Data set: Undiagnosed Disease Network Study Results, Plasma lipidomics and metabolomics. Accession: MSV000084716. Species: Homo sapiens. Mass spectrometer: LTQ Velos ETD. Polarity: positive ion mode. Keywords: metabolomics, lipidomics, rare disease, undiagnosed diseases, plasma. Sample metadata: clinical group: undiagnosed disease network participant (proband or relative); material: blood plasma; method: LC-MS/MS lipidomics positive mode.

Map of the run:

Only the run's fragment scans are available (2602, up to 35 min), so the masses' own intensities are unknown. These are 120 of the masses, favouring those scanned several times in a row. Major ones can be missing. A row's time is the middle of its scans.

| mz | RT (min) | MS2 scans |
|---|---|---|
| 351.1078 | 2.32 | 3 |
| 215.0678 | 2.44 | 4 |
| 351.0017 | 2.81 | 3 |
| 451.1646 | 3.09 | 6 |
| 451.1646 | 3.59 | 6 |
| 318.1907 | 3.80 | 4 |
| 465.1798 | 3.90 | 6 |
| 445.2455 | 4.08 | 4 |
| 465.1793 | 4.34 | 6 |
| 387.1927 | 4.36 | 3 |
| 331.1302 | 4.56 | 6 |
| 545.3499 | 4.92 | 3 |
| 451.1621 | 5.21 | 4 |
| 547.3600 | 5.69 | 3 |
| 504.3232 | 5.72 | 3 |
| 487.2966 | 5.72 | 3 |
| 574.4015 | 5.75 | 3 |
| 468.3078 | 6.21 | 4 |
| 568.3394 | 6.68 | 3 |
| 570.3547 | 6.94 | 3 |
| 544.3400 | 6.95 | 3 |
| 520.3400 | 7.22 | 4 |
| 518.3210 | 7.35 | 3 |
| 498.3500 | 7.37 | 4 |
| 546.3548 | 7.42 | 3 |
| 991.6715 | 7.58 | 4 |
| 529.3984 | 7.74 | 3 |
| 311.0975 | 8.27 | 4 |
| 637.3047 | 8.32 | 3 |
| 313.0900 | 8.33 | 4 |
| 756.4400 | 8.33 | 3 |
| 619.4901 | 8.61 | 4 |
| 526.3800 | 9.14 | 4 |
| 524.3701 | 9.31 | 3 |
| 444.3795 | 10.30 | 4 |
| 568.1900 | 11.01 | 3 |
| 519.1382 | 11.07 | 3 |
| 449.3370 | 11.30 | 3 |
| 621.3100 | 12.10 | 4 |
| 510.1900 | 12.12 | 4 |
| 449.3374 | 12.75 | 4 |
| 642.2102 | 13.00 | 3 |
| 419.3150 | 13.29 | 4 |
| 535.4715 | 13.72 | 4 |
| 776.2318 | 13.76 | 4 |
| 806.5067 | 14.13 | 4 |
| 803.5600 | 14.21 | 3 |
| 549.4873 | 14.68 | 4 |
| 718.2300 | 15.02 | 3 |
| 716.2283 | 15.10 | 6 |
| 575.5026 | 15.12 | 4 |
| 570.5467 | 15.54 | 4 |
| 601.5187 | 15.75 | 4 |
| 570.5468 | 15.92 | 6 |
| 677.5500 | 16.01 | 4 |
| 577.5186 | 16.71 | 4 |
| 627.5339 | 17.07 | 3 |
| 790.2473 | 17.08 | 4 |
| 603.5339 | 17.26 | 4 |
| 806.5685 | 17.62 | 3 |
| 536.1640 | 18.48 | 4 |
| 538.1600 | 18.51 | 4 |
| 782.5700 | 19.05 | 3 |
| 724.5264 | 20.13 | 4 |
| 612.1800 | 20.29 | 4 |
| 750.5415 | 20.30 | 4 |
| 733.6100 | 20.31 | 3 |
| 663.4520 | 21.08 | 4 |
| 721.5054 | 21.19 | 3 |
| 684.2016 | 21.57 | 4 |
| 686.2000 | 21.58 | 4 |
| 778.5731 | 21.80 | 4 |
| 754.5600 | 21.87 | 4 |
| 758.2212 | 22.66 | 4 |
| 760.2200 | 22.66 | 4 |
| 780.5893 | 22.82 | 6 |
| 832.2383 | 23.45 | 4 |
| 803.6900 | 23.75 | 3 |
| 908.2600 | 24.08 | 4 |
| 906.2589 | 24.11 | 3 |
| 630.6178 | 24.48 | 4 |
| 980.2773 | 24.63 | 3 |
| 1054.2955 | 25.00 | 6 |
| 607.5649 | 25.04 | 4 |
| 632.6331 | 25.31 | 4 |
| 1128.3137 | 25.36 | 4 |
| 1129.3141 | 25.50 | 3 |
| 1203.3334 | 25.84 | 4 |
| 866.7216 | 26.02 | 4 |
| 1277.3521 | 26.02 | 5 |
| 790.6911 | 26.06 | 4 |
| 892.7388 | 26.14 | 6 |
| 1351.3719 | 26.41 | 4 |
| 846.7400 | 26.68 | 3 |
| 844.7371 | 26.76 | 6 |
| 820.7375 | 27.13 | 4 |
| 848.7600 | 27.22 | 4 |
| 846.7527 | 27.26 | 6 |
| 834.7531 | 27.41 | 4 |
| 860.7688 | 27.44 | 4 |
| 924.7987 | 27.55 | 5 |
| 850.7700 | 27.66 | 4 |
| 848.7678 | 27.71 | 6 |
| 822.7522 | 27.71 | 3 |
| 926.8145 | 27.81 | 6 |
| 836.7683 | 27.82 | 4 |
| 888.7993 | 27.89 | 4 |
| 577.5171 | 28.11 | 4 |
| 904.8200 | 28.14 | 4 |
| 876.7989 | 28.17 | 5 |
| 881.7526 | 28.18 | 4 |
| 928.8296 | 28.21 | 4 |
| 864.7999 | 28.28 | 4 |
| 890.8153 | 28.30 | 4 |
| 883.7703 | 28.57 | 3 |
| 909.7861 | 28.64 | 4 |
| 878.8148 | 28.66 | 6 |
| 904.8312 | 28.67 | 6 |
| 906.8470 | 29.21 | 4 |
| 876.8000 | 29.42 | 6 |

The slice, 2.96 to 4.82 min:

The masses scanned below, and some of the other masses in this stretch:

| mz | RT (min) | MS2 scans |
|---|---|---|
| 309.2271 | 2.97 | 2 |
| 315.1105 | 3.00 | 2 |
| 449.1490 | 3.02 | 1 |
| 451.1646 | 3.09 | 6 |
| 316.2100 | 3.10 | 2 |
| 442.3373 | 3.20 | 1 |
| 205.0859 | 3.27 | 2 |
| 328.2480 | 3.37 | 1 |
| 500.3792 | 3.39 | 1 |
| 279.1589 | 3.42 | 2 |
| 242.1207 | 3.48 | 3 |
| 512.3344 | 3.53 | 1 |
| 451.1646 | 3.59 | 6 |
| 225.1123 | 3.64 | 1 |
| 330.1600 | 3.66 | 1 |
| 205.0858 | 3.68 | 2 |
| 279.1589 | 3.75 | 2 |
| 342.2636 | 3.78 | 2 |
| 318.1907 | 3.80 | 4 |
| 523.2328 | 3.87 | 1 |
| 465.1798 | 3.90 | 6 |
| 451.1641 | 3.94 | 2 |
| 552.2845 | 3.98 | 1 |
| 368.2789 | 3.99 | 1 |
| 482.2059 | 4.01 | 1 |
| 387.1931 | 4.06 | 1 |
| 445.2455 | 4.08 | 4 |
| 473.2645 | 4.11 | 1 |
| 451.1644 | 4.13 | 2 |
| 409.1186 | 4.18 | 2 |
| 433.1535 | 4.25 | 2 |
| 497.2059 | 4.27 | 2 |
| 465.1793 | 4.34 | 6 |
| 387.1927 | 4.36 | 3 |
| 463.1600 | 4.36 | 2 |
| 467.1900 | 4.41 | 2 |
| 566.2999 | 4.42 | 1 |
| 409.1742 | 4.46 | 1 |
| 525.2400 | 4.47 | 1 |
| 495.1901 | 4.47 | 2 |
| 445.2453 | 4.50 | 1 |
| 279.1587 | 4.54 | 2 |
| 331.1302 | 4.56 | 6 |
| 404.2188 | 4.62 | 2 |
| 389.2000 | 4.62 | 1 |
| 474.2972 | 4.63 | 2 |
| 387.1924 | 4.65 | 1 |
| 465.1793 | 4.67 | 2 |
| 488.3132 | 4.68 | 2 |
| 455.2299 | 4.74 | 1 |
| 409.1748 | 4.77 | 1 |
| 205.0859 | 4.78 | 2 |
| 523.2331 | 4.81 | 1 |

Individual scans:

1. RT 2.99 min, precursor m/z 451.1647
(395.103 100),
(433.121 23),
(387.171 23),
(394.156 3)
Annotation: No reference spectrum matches. Tentative formulas, best first: C28H23N2O4+ 0.42. Neutral losses: C4H8 to 395.103.

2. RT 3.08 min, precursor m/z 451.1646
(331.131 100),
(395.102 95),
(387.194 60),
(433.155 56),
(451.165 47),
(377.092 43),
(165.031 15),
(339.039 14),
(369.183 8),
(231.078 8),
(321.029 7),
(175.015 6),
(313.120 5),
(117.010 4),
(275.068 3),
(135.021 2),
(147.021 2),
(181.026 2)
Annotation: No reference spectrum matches. Tentative formulas, best first: C19H33O8P2+ 0.29. Neutral losses: H2O to 433.155, C4H8 to 395.102.

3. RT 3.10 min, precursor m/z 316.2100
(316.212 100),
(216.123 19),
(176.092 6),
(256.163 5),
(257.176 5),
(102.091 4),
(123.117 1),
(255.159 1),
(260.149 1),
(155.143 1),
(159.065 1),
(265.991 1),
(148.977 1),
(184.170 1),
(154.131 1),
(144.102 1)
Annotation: Ion C16H30NO5+, likely [M+H]+ of C16H29NO5; structure open.
Structure candidates for C16H29NO5 [M+H]+, most likely first: COC(=O)CCC(=O)OCCN1C(C)(C)CC(O)CC1(C)C 0.37; C=C(CC(=O)OC)OOCCN1C(C)(C)CC(O)CC1(C)C 0.17; other 0.46
Peaks: m/z 102.091 C5H12NO+; m/z 123.117 C9H15+; m/z 155.143 C10H19O+; m/z 159.065 C7H11O4+; m/z 176.092 C7H14NO4+; m/z 216.123 C10H18NO4+; m/z 255.159 C14H23O4+ (loss of C2H7NO); m/z 260.149 C12H22NO5+ (loss of C4H8); m/z 316.212 precursor

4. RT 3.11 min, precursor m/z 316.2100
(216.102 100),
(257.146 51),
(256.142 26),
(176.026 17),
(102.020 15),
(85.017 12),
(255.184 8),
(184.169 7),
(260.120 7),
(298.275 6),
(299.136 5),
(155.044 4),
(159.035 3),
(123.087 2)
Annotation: Best ion formula, uncertain: C16H30NO5+. This scan alone may not settle the call. Some main peaks are unassigned, so the spectrum may be mixed.

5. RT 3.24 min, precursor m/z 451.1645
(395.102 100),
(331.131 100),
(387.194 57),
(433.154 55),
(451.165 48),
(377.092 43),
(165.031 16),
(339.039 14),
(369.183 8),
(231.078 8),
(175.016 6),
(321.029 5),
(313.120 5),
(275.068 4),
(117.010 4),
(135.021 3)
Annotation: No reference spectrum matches. Tentative formulas, best first: C19H33O8P2+ 0.37. Neutral losses: H2O to 433.154, C4H8 to 395.102.

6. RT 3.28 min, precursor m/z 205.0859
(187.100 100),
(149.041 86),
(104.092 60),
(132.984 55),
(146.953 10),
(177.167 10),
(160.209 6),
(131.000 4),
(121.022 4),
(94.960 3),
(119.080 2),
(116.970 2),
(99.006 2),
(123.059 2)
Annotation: Best ion formula, uncertain: C12H13O3+. This scan alone may not settle the call. Some main peaks are unassigned, so the spectrum may be mixed.

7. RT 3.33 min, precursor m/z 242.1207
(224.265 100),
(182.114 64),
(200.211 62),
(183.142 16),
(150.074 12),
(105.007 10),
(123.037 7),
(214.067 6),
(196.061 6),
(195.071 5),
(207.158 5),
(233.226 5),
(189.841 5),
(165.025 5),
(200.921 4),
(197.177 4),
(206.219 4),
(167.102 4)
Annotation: Best ion formula, uncertain: C12H20NO2S+. This scan alone may not settle the call. Some main peaks are unassigned, so the spectrum may be mixed.

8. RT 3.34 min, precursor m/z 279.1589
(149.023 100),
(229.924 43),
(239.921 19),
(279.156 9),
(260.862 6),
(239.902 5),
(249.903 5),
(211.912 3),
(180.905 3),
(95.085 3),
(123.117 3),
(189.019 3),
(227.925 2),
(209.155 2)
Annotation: Tentatively Dibutyl phthalate, CCCCOC(=O)c1ccccc1C(=O)OCCCC or a related isomer (C16H22O4, [M+H]+).
Peaks: m/z 149.023 C8H5O3+

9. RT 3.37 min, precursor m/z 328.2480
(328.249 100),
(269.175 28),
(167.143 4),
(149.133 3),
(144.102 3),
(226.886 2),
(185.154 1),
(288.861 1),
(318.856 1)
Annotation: Ion formula C18H34NO4+; adduct and structure open. Class: Fatty Acyls.
Peaks: m/z 144.102 C7H14NO2+; m/z 149.133 C11H17+; m/z 167.143 C11H19O+; m/z 269.175 C15H25O4+ (loss of C3H9N); m/z 328.249 precursor

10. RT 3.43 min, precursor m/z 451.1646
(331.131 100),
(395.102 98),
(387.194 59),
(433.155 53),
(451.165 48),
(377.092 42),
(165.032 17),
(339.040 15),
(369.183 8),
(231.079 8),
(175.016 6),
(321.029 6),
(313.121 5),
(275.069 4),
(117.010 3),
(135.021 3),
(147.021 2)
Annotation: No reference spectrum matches. No confident formula. Neutral losses: H2O to 433.155, C4H8 to 395.102.

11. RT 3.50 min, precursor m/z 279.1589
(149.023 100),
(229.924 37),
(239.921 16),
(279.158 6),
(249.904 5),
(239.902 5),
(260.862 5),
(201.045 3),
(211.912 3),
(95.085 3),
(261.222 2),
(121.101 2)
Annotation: Tentatively Dibutyl phthalate, CCCCOC(=O)c1ccccc1C(=O)OCCCC or a related isomer (C16H22O4, [M+H]+).
Peaks: m/z 149.023 C8H5O3+; m/z 279.158 precursor

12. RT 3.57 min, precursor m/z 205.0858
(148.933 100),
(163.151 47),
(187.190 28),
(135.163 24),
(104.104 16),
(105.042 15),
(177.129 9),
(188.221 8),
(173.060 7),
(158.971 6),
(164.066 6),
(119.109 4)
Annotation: Ion formula C12H13O3+; adduct and structure open. This scan alone may not settle the call. Some main peaks are unassigned, so the spectrum may be mixed.

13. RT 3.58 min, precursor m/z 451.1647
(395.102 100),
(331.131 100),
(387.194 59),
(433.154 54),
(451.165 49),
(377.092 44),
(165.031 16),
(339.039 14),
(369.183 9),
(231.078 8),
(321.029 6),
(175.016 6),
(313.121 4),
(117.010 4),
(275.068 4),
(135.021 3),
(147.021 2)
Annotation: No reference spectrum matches. Tentative formulas, best first: C19H33O8P2+ 0.22. Neutral losses: H2O to 433.154, C4H8 to 395.102.

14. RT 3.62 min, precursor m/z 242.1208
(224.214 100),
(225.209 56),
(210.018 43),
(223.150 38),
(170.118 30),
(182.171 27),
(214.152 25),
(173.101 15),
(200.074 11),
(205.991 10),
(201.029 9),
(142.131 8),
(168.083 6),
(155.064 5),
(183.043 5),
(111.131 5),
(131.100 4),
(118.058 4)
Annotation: Best ion formula, uncertain: C12H20NO2S+. This scan alone may not settle the call. Some main peaks are unassigned, so the spectrum may be mixed.

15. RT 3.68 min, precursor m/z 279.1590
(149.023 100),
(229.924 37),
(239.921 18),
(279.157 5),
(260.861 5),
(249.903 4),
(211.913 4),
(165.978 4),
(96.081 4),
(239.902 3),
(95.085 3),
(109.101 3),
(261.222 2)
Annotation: Tentatively Dibutyl phthalate, CCCCOC(=O)c1ccccc1C(=O)OCCCC or a related isomer (C16H22O4, [M+H]+).
Peaks: m/z 149.023 C8H5O3+; m/z 279.157 precursor

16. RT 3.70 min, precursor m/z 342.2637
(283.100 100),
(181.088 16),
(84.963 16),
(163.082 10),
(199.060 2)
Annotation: Best ion formula, uncertain: C19H36NO4+. This scan alone may not settle the call. Some main peaks are unassigned, so the spectrum may be mixed.

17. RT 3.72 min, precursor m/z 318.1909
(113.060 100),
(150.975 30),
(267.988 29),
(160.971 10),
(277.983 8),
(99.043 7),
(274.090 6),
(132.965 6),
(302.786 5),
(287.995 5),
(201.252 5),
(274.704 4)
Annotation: Ion C15H28NO6+, likely [M+NH4]+ of C15H24O6; structure open. This scan alone may not settle the call.
Peaks: m/z 99.043 C5H7O2+; m/z 113.060 C6H9O2+

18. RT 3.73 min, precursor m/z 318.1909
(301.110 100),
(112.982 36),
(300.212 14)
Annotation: Best ion formula, uncertain: C15H28NO6+. This scan alone may not settle the call. Some main peaks are unassigned, so the spectrum may be mixed.

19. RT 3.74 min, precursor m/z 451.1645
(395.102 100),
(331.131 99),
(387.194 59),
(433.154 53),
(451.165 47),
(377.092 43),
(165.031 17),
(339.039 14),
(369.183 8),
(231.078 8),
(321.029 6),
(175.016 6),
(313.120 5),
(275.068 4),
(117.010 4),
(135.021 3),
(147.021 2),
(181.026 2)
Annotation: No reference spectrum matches. Tentative formulas, best first: C19H33O8P2+ 0.35. Neutral losses: H2O to 433.154, C4H8 to 395.102.

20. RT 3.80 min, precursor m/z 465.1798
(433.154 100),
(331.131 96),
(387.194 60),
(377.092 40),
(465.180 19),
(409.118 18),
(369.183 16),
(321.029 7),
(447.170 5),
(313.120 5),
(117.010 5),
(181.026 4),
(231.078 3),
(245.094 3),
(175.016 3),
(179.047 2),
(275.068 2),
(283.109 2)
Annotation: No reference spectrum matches. Tentative formulas, best first: C20H35O8P2+ 0.52. Top candidate: [M+H]+ of C20H34O8P2. Assuming C20H35O8P2+: fragment formulas: 447.170 C20H33O7P2+, 433.154 C19H31O7P2+, 409.118 C16H27O8P2+, 377.092 C15H23O7P2+, 369.183 C19H30O5P+, 321.029 C11H15O7P2+, 313.120 C15H22O5P+, 181.026 C5H10O5P+. Neutral losses: CH4O to 433.154, C4H8 to 409.118.

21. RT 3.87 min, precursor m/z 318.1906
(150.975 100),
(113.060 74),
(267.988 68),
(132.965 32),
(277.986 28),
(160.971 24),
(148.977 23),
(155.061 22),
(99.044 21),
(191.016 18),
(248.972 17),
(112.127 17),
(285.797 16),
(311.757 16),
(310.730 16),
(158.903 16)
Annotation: Ion formula C15H28NO6+; adduct and structure open. This scan alone may not settle the call.

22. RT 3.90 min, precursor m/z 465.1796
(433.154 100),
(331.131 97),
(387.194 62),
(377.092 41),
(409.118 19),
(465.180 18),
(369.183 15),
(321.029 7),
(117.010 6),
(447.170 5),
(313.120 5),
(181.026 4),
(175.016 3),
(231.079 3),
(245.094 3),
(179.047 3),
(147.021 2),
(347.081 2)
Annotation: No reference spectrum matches. Tentative formulas, best first: C20H35O8P2+ 0.64. Top candidate: [M+H]+ of C20H34O8P2. Assuming C20H35O8P2+: assigned ions: 447.170 C20H33O7P2+, 433.154 C19H31O7P2+, 409.118 C16H27O8P2+, 377.092 C15H23O7P2+, 369.183 C19H30O5P+, 321.029 C11H15O7P2+, 313.120 C15H22O5P+, 181.026 C5H10O5P+. Neutral losses: CH4O to 433.154, C4H8 to 409.118.

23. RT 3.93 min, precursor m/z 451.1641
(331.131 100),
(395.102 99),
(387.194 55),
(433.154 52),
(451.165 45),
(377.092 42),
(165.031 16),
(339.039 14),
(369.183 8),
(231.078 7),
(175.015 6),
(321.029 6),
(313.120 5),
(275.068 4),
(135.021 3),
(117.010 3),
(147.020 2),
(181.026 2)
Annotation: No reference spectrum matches. Tentative formulas, best first: C19H33O8P2+ 0.55; C24H29NaO5P+ 0.08. Top candidate: [M+H]+ of C19H32O8P2. Assuming C19H33O8P2+: assigned ions: 433.154 C19H31O7P2+, 395.102 C15H25O8P2+, 377.092 C15H23O7P2+, 369.183 C19H30O5P+, 339.039 C11H17O8P2+, 321.029 C11H15O7P2+, 313.120 C15H22O5P+, 231.078 C10H16O4P+, 175.015 C6H8O4P+, 165.031 C5H10O4P+. Neutral losses: H2O to 433.154, C4H8 to 395.102.

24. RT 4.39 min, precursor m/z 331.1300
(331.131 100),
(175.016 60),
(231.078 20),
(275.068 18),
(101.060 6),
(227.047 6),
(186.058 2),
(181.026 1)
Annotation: Best ion formula, uncertain: C15H24O6P+.
Structure candidates for C15H23O6P [M+H]+, most likely first: CCCCOP(=O)(OCC1(CO)COC1)Oc1ccccc1 (in silico) 0.15; other 0.85
Peaks: m/z 101.060 C5H9O2+; m/z 175.016 C6H8O4P+; m/z 227.047 C10H12O4P+; m/z 231.078 C10H16O4P+; m/z 275.068 C11H16O6P+ (loss of C4H8); m/z 331.131 precursor

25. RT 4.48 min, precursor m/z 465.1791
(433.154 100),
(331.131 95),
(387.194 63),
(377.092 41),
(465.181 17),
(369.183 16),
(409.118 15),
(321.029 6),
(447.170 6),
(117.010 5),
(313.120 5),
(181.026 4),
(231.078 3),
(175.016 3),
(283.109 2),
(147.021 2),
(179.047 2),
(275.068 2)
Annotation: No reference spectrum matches. Tentative formulas, best first: C20H35O8P2+ 0.65. Top candidate: [M+H]+ of C20H34O8P2. Assuming C20H35O8P2+: fragment formulas: 447.170 C20H33O7P2+, 433.154 C19H31O7P2+, 409.118 C16H27O8P2+, 377.092 C15H23O7P2+, 369.183 C19H30O5P+, 321.029 C11H15O7P2+, 313.120 C15H22O5P+, 181.026 C5H10O5P+. Neutral losses: CH4O to 433.154, C4H8 to 409.118.

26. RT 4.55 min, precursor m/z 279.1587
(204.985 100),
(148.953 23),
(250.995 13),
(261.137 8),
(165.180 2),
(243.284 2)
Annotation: Ion formula C16H23O4+; adduct and structure open. This scan alone may not settle the call. Some main peaks are unassigned, so the spectrum may be mixed.

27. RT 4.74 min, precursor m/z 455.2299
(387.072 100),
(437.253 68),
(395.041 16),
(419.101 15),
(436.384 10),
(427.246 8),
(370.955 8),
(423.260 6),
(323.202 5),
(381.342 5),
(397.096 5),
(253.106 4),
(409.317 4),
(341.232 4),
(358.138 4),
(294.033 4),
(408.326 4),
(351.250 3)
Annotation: Best ion formula, uncertain: C25H27N8O+. This scan alone may not settle the call. Some main peaks are unassigned, so the spectrum may be mixed.

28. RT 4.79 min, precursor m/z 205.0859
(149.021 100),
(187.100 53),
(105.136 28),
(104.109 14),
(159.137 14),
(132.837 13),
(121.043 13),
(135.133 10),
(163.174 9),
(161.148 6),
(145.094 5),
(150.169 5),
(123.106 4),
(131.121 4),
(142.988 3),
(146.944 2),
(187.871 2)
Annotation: Ion formula C12H13O3+; adduct and structure open. This scan alone may not settle the call. Some main peaks are unassigned, so the spectrum may be mixed.

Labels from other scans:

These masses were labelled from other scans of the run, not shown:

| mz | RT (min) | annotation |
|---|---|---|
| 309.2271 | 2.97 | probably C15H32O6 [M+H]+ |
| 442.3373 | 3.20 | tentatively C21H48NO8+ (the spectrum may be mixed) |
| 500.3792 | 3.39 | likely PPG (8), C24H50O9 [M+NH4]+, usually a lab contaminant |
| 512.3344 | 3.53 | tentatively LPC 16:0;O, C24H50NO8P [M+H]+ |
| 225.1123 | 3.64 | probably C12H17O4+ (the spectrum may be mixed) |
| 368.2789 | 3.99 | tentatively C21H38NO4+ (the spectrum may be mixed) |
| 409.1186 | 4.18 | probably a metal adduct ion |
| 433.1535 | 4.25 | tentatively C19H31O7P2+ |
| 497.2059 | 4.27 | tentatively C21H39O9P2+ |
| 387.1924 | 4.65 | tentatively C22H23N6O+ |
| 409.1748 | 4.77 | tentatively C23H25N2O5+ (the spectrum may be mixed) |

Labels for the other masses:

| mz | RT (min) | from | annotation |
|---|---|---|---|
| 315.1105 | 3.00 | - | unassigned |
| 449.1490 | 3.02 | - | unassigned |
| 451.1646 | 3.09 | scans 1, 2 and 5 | unassigned |
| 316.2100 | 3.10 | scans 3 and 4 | probably C16H29NO5 [M+H]+ |
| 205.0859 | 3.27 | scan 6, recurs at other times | tentatively C12H13O3+ (the spectrum may be mixed) (perhaps background, or a peak's tail) |
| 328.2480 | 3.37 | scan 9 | C18H34NO4+ |
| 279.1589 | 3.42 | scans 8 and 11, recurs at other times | tentatively Dibutyl phthalate or an isomer, C16H22O4 [M+H]+, usually a lab contaminant (perhaps background, or a peak's tail) |
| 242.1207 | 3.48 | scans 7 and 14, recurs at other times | tentatively C12H20NO2S+ (the spectrum may be mixed) (perhaps background, or a peak's tail) |
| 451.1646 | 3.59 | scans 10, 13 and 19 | unassigned |
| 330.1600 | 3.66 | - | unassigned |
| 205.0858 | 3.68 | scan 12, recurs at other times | probably C12H13O3+ (the spectrum may be mixed) (perhaps background, or a peak's tail) |
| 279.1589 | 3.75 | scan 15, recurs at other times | tentatively Dibutyl phthalate or an isomer, C16H22O4 [M+H]+, usually a lab contaminant (perhaps background, or a peak's tail) |
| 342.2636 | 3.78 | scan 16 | tentatively C19H36NO4+ (the spectrum may be mixed) |
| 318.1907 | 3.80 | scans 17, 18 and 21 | probably C15H24O6 [M+NH4]+ |
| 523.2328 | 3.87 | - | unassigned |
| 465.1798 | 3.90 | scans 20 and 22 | unassigned |
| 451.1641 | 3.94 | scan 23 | unassigned |
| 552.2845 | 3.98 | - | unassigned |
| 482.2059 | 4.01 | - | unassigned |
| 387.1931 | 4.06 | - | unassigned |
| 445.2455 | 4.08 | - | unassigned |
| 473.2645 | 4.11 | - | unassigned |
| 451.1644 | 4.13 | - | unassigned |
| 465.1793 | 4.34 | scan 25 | unassigned |
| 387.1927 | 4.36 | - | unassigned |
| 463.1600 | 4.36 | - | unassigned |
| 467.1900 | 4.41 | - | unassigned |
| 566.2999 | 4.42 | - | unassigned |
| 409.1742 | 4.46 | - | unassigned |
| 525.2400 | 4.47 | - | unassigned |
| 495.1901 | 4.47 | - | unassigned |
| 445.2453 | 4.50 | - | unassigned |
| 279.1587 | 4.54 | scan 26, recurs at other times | probably C16H23O4+ (the spectrum may be mixed) (perhaps background, or a peak's tail) |
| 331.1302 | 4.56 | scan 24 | tentatively C15H24O6P+ |
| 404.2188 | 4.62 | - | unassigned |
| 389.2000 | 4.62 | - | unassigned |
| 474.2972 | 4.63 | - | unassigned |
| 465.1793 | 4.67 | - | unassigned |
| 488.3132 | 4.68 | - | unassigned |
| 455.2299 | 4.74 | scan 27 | tentatively C25H27N8O+ (the spectrum may be mixed) |
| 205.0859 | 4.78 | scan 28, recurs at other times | probably C12H13O3+ (the spectrum may be mixed) (perhaps background, or a peak's tail) |
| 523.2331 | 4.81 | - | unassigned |